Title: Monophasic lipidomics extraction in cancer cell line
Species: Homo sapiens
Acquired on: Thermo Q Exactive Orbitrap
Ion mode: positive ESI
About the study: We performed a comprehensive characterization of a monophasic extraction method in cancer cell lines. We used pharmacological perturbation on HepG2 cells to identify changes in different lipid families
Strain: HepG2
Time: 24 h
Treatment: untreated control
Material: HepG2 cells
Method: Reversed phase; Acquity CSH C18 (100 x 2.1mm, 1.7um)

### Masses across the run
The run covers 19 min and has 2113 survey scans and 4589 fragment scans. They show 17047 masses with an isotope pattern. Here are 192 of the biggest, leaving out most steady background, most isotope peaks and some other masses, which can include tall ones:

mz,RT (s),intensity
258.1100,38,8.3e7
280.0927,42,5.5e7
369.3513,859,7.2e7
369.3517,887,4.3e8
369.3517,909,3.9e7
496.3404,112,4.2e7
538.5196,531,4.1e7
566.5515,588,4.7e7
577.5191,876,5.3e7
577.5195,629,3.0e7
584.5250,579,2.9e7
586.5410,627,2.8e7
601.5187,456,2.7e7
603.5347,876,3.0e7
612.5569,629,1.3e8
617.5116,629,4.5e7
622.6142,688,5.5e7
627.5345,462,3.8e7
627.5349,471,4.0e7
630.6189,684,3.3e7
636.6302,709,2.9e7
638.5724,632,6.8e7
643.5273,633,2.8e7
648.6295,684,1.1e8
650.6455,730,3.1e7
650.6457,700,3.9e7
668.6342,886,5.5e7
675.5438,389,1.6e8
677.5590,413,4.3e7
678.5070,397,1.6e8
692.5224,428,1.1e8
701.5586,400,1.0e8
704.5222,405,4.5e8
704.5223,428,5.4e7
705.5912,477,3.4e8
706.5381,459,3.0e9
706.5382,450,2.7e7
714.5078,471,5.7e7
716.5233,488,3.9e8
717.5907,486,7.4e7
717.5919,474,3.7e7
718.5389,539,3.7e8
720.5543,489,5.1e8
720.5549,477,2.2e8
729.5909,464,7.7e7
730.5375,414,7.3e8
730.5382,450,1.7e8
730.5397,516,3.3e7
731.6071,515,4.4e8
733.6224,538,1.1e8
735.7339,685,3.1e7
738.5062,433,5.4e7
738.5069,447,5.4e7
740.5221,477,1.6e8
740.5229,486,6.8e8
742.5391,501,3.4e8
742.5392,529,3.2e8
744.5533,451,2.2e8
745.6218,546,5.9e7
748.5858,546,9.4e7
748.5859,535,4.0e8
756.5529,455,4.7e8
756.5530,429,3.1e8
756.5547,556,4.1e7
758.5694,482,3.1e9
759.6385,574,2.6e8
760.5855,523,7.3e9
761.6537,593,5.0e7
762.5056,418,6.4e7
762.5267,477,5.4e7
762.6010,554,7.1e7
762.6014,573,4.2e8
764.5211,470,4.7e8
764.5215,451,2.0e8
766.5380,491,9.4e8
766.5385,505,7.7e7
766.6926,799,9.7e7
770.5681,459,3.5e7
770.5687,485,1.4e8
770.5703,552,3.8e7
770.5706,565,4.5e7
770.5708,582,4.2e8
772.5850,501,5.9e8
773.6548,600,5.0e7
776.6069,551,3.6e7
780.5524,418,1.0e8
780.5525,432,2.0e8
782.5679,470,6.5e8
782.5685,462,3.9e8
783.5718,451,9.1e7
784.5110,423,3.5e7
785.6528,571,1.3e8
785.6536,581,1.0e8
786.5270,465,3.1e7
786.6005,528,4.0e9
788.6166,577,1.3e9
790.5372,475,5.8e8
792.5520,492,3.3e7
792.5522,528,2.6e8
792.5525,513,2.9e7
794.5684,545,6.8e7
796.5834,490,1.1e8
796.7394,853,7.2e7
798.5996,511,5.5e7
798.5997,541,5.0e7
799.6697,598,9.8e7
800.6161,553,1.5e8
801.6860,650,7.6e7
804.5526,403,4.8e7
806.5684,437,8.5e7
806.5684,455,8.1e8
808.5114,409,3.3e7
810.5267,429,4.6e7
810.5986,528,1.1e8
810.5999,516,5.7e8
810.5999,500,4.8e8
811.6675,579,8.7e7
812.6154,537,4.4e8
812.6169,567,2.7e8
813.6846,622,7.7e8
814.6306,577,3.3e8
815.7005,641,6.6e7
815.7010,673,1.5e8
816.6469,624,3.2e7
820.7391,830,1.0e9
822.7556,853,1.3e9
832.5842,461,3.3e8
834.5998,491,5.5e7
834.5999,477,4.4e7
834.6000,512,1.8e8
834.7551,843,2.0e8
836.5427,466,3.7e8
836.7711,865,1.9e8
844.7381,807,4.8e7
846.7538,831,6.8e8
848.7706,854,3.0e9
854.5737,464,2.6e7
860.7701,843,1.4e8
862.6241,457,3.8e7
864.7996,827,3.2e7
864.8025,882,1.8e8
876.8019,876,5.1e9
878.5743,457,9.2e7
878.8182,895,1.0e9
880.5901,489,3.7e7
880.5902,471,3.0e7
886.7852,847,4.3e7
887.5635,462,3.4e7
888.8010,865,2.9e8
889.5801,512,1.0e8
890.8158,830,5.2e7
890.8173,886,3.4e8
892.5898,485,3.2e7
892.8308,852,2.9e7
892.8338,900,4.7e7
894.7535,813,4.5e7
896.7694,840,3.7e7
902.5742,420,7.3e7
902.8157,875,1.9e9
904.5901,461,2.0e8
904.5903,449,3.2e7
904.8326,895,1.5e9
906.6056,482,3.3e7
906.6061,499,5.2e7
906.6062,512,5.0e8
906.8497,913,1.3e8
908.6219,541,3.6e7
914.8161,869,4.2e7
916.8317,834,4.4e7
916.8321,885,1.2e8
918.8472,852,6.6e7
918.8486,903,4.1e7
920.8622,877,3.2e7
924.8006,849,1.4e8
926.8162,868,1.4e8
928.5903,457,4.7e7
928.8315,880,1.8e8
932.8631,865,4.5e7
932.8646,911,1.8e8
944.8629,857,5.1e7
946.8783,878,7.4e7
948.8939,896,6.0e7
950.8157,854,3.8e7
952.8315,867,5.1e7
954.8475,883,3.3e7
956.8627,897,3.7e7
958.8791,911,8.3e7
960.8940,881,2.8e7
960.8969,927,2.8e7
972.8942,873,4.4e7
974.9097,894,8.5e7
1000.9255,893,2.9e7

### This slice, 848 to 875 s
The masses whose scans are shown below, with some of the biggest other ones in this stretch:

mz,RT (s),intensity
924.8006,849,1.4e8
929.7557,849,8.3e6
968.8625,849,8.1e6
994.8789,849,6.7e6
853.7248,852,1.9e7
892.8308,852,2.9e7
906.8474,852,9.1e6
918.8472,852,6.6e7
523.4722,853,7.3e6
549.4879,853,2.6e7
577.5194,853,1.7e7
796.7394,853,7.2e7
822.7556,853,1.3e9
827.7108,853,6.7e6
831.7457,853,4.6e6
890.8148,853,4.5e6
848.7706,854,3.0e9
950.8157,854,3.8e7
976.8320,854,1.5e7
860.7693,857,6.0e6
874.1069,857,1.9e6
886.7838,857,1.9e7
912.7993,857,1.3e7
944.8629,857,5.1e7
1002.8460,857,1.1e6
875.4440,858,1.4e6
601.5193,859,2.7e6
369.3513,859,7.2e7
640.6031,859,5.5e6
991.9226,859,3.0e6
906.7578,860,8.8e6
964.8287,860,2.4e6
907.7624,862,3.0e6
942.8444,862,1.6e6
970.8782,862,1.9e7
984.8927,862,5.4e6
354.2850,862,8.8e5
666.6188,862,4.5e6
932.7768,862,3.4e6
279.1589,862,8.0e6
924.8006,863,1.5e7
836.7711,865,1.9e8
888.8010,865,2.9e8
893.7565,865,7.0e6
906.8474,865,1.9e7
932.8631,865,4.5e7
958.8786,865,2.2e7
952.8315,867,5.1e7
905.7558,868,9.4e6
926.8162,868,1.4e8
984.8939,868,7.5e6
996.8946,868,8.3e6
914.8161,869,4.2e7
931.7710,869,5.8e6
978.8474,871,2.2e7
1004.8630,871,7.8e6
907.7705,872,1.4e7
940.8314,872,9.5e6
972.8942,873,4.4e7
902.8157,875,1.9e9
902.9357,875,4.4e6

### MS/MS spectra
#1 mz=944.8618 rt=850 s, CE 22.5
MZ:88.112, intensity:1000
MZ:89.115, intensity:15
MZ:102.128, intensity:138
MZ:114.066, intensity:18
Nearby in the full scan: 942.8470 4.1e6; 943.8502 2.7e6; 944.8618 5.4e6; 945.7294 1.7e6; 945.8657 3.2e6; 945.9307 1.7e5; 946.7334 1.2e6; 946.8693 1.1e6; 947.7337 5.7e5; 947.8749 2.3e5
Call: Tentative composition C60H114NO6+. Estimated probability 0.68.

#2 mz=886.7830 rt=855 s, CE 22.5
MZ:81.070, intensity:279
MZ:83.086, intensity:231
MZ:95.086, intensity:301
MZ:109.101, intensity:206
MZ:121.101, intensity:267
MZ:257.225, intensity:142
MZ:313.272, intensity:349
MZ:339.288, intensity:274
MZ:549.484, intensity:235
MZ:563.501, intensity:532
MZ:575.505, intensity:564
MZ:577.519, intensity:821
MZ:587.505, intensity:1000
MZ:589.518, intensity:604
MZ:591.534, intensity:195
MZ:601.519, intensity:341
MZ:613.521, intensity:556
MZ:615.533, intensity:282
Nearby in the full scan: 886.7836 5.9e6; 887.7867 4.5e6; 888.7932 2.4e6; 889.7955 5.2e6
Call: Assigned product ions: 589.518 C38H69O4+, 587.505 C38H67O4+, 577.519 C37H69O4+. [M+NH4]+ of TG 53:4, C56H100O6 (rule-based lipid annotation).

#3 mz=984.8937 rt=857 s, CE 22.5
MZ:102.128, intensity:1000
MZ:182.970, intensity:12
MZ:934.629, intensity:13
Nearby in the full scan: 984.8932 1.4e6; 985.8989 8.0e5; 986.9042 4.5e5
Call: Tentative composition C63H118NO6+. Estimated probability 0.78.

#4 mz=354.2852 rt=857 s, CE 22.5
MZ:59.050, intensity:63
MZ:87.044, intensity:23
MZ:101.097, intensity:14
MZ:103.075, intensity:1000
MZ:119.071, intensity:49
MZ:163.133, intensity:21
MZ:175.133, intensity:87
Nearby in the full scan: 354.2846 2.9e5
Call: C17H40NO6+; most likely C17H36O6 as [M+NH4]+. No structure assigned. Estimated probability 0.94. Likely class: Organooxygen compounds.
Chance of each structure for C17H36O6 [M+NH4]+:
  CCCCOCCOCCOCOCCOCCOCCCC (24%)
  other (76%)

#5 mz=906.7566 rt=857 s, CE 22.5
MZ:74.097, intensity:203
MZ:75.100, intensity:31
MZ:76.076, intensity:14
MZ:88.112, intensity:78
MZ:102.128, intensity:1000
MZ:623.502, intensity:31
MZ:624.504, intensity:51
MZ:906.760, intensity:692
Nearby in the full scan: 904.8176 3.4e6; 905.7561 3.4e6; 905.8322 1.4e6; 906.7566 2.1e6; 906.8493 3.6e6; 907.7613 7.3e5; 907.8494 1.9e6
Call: The ion is C57H102NaO6+. What was isolated is the M+1 isotope of that ion. The spectrum may be mixed.

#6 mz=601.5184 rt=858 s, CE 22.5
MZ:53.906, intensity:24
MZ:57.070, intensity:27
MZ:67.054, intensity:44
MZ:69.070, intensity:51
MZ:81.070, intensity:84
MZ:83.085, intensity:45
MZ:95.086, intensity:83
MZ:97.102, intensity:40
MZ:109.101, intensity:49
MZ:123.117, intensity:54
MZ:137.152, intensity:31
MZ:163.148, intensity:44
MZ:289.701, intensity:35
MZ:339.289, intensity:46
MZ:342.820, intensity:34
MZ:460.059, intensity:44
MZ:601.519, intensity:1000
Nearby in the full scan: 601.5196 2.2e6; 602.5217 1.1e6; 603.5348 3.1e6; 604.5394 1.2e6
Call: Tentative composition C39H69O4+.

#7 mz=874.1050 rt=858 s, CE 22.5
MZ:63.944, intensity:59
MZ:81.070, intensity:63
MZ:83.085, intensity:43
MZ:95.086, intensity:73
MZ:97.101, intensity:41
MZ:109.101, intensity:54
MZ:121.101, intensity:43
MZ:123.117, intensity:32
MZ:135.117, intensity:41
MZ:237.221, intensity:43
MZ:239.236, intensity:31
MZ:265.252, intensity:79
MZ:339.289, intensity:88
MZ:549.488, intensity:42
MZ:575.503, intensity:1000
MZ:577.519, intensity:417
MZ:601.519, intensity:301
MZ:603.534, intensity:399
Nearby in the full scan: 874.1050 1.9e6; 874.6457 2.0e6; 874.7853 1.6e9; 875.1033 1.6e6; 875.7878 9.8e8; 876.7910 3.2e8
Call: Fragments with one fitting formula: 109.101 C8H13+, 95.086 C7H11+, 81.070 C6H9+. The spectrum may be mixed.

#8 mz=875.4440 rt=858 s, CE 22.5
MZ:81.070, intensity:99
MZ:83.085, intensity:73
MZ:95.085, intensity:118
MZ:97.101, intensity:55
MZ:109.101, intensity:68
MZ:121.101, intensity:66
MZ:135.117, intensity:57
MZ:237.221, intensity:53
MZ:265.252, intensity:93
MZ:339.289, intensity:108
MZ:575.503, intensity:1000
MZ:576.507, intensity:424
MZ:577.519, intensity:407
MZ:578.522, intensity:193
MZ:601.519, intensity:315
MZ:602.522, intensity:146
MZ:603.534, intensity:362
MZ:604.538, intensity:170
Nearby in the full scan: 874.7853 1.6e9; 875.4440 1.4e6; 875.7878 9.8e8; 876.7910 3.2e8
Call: Fragments with one fitting formula: 121.101 C9H13+, 109.101 C8H13+, 95.085 C7H11+, 83.085 C6H11+, 81.070 C6H9+. The spectrum may be mixed.

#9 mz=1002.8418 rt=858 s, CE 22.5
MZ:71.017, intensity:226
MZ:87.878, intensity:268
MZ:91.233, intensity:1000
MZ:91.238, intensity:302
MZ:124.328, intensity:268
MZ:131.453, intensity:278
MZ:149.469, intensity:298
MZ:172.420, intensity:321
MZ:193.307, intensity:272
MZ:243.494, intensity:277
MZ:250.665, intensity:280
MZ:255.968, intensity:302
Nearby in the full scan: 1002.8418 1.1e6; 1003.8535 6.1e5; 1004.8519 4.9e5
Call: Tentative composition C65H110NO6+. What was isolated is the M+2 isotope of that ion.

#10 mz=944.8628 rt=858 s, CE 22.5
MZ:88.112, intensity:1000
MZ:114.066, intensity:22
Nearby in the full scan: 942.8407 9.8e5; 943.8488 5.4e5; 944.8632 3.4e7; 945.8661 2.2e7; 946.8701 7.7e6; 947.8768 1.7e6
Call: Tentative composition C60H114NO6+. A better scan would help confirm this. Estimated probability 0.82.

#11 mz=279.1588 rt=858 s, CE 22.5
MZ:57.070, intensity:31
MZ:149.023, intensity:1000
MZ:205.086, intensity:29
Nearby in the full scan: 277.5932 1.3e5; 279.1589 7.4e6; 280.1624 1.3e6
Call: C16H23O4+; most likely C16H22O4 as [M+H]+. No structure assigned. Estimated probability 0.77. Likely class: Benzene and substituted derivatives.
Chance of each structure for C16H22O4 [M+H]+:
  Dibutyl phthalate, CCCCOC(=O)c1ccccc1C(=O)OCCCC (44%)
  Diisobutyl phthalate, CC(C)COC(=O)c1ccccc1C(=O)OCC(C)C (10%)
  Butyl isobutyl phthalate, CCCCOC(=O)c1ccccc1C(=O)OCC(C)C (6%)
  Octyl hydrogen phthalate, CCCCCCCCOC(=O)c1ccccc1C(=O)O (6%)
  other (34%)

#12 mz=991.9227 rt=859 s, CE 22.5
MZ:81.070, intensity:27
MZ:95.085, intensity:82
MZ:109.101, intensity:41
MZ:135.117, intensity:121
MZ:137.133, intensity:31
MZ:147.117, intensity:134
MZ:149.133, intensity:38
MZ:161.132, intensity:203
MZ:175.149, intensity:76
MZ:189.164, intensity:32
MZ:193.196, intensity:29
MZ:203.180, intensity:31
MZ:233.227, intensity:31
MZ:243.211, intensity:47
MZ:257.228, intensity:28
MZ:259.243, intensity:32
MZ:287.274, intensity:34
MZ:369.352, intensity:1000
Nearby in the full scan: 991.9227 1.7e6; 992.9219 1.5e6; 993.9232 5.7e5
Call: Fragments with one fitting formula: 161.132 C12H17+, 147.117 C11H15+, 135.117 C10H15+, 95.085 C7H11+.

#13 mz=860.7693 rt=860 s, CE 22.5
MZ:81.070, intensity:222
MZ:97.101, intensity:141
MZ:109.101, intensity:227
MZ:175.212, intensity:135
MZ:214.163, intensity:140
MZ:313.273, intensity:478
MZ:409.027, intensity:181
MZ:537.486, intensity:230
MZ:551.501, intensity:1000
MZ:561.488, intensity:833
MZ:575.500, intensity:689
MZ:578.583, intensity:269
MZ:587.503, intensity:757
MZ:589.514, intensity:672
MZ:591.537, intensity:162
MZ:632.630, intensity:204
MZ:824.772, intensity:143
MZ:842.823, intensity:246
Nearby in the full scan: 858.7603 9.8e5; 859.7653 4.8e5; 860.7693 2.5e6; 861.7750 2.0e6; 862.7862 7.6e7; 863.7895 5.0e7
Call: [M+NH4]+ of TG 51:3, C54H98O6 (rule-based lipid annotation). Sum composition; the individual chains are not resolved.

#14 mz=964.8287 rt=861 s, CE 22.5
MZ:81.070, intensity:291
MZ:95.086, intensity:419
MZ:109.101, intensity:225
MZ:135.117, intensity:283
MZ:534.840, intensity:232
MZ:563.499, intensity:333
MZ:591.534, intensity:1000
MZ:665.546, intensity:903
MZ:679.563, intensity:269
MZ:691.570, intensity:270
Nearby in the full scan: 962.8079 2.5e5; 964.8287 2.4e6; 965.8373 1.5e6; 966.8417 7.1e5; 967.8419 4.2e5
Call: Tentative composition C60H111NNaO6+. Another ion of the same compound would help confirm this. Estimated probability 0.75.

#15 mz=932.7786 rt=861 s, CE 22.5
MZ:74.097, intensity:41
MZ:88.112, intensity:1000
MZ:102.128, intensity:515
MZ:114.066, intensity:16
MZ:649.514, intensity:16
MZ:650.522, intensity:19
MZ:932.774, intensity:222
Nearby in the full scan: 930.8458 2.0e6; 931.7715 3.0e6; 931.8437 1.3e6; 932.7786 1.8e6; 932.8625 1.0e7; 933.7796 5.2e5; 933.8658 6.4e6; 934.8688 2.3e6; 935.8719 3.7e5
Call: The ion is C59H104NaO6+. What was isolated is the M+1 isotope of that ion. The spectrum may be mixed.

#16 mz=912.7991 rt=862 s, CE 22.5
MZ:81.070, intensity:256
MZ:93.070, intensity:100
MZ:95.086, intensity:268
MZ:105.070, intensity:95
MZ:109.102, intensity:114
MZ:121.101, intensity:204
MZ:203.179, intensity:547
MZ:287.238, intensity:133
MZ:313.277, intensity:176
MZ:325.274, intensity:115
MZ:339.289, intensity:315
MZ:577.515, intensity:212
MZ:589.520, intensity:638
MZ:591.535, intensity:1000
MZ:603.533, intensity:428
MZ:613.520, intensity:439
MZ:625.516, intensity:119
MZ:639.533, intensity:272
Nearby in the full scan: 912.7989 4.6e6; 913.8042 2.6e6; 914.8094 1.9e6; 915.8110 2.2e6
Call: triacylglycerol; TG 55:5; C58H102O6; [M+NH4]+.

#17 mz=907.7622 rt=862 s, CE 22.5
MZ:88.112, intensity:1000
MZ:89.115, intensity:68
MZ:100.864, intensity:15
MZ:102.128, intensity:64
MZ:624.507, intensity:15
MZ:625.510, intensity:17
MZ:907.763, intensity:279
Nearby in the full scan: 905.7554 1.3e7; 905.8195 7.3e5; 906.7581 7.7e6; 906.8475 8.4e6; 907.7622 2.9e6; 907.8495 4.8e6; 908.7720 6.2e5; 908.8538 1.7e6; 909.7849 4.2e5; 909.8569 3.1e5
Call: Tentative composition C57H102NaO6+. What was isolated is the M+2 isotope of that ion. The spectrum may be mixed.

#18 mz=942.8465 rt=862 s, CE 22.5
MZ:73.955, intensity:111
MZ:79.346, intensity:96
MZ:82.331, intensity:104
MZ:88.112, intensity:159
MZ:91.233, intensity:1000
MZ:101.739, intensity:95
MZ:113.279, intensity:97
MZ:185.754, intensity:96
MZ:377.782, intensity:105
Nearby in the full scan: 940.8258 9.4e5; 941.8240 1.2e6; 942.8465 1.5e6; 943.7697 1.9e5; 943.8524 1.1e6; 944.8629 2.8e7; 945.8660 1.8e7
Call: Tentative composition C60H112NO6+. Some main peaks are unassigned, so the spectrum may be mixed.

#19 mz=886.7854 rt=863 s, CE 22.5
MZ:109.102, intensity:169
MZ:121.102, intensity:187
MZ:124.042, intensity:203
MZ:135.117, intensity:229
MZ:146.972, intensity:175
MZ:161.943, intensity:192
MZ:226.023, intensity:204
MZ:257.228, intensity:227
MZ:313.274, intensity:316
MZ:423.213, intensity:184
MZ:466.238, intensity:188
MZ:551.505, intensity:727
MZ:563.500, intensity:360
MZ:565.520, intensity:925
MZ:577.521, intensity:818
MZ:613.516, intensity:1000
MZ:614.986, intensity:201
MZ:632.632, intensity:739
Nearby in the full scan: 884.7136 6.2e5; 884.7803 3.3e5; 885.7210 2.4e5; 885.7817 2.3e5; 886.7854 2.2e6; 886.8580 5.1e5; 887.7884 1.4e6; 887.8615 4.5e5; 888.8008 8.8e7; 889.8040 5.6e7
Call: The ion is C56H104NO6+. Estimated probability 1.00. Likely class: Glycerolipids.

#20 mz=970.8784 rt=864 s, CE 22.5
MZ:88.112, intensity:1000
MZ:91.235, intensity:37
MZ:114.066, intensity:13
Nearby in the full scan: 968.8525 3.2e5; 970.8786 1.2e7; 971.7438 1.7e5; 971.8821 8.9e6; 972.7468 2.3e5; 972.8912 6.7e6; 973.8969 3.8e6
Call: Tentative composition C62H116NO6+. A better scan would help confirm this. Estimated probability 0.73.

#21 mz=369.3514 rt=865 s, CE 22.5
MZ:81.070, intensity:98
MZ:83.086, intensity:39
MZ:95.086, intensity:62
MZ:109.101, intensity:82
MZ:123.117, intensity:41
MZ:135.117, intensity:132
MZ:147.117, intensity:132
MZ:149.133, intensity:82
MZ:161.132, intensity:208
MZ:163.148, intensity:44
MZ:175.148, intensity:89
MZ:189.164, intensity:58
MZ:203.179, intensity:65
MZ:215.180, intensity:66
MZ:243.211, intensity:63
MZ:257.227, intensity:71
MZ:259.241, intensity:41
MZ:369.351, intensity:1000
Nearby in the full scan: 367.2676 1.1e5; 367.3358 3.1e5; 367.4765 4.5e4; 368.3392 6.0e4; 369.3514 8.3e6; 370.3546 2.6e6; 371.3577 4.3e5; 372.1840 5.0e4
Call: The ion is C27H45+. Estimated probability 1.00. Likely class: Steroids and steroid derivatives. May be an in-source fragment.

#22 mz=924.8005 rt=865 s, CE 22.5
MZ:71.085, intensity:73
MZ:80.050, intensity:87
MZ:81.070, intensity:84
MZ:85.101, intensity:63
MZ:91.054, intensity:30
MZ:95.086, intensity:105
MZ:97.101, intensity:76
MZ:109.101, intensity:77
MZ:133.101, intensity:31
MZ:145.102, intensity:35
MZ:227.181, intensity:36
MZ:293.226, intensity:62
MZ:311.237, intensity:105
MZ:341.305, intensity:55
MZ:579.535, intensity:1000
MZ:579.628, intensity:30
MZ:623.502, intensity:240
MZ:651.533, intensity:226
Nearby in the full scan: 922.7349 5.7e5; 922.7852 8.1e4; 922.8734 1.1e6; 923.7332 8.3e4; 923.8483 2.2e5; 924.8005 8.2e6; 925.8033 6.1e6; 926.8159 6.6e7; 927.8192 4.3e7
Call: [M+NH4]+ of TG 56:6, C59H102O6 (rule-based lipid annotation).

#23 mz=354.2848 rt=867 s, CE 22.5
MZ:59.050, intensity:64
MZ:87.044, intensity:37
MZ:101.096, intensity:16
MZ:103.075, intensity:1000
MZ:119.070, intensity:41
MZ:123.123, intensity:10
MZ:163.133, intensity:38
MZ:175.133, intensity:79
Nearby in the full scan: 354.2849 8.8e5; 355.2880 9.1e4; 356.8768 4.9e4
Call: Fragments: 175.133 C9H19O3+, 103.075 C5H11O2+, 59.050 C3H7O+. C17H40NO6+; most likely C17H36O6 as [M+NH4]+. No structure assigned. Estimated probability 0.94. Likely class: Organooxygen compounds.
Chance of each structure for C17H36O6 [M+NH4]+:
  CCCCOCCOCCOCOCCOCCOCCCC (24%)
  other (76%)

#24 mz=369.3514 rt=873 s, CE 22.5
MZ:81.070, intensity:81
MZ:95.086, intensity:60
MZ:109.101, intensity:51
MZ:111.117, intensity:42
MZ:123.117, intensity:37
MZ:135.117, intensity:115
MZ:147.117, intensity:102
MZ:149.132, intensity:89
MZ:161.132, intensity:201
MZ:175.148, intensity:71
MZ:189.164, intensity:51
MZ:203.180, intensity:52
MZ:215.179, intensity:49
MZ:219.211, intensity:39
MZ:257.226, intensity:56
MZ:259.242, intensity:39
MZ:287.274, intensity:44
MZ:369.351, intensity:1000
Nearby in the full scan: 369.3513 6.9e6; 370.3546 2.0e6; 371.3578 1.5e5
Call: The ion is C27H45+. Estimated probability 1.00. Likely class: Steroids and steroid derivatives. May be an in-source fragment.

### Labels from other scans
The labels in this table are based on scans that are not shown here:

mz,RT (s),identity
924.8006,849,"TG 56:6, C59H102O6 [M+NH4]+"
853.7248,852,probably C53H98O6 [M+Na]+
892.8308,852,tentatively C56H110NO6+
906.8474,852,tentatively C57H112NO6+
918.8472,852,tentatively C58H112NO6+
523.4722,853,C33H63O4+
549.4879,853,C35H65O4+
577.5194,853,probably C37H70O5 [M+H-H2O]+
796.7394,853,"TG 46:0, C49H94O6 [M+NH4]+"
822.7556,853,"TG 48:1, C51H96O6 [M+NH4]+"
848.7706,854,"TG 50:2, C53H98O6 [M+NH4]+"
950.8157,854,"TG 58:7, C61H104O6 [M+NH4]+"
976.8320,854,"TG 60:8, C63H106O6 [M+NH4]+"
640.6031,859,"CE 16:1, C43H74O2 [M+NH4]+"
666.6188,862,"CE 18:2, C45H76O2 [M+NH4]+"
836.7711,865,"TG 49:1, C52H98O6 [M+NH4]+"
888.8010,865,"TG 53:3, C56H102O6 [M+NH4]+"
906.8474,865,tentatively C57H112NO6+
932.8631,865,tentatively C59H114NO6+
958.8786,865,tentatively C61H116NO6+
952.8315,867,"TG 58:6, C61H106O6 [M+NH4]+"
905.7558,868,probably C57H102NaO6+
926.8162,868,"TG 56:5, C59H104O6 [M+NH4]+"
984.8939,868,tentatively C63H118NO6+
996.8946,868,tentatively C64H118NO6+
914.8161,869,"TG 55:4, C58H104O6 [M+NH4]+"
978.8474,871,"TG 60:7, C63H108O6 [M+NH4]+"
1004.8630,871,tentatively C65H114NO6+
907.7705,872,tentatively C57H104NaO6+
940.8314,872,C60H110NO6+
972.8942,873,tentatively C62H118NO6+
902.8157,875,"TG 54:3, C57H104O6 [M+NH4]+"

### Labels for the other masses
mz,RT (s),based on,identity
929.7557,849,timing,probably [M+Na]+ of the molecule that gives 924.8006 (TG 56:6)
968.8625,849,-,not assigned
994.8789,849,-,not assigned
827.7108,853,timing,probably [M+Na]+ of the molecule that gives 822.7556 (TG 48:1)
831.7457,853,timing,probably [M+H]+ of the molecule that gives 848.7706 (TG 50:2)
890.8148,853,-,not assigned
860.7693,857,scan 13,"TG 51:3, C54H98O6 [M+NH4]+"
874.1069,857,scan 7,not assigned
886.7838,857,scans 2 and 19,"TG 53:4, C56H100O6 [M+NH4]+"
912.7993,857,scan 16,"TG 55:5, C58H102O6 [M+NH4]+"
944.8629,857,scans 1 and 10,tentatively C60H114NO6+
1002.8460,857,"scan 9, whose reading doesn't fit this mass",not assigned
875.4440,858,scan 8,not assigned
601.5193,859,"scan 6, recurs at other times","tentatively C39H69O4+ (perhaps background, or a peak's tail)"
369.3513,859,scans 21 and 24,C27H45+
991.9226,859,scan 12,not assigned
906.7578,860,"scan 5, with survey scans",probably an isotope peak of 905.7552
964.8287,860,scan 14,tentatively C60H111NNaO6+
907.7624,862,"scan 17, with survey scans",probably an isotope peak of 905.7552
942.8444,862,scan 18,tentatively C60H112NO6+ (the spectrum may be mixed)
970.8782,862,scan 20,tentatively C62H116NO6+
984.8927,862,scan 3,tentatively C63H118NO6+
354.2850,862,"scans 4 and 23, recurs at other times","probably C17H36O6 [M+NH4]+ (perhaps background, or a peak's tail)"
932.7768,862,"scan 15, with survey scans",probably an isotope peak of 931.7711
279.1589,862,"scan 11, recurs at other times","probably C16H22O4 [M+H]+ (perhaps background, or a peak's tail)"
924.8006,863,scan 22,"TG 56:6, C59H102O6 [M+NH4]+"
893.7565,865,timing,probably [M+Na]+ of the molecule that gives 888.8010 (TG 53:3)
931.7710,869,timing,probably [M+Na]+ of the molecule that gives 926.8162 (TG 56:5)
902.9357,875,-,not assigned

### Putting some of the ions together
- At 849 s, 2 masses probably come from one molecule, TG 56:6 (C59H102O6): 924.8006 [M+NH4]+ and 929.7557 [M+Na]+.
- At 853 s, 2 masses probably come from one molecule, TG 48:1 (C51H96O6): 822.7556 [M+NH4]+ and 827.7108 [M+Na]+.
- At 854 s, 2 masses probably come from one molecule, TG 50:2 (C53H98O6): 848.7706 [M+NH4]+ and 831.7457 [M+H]+.
- At 865 s, 2 masses probably come from one molecule, TG 53:3 (C56H102O6): 888.8010 [M+NH4]+ and 893.7565 [M+Na]+.
- At 868 s, 2 masses probably come from one molecule, TG 56:5 (C59H104O6): 926.8162 [M+NH4]+ and 931.7710 [M+Na]+.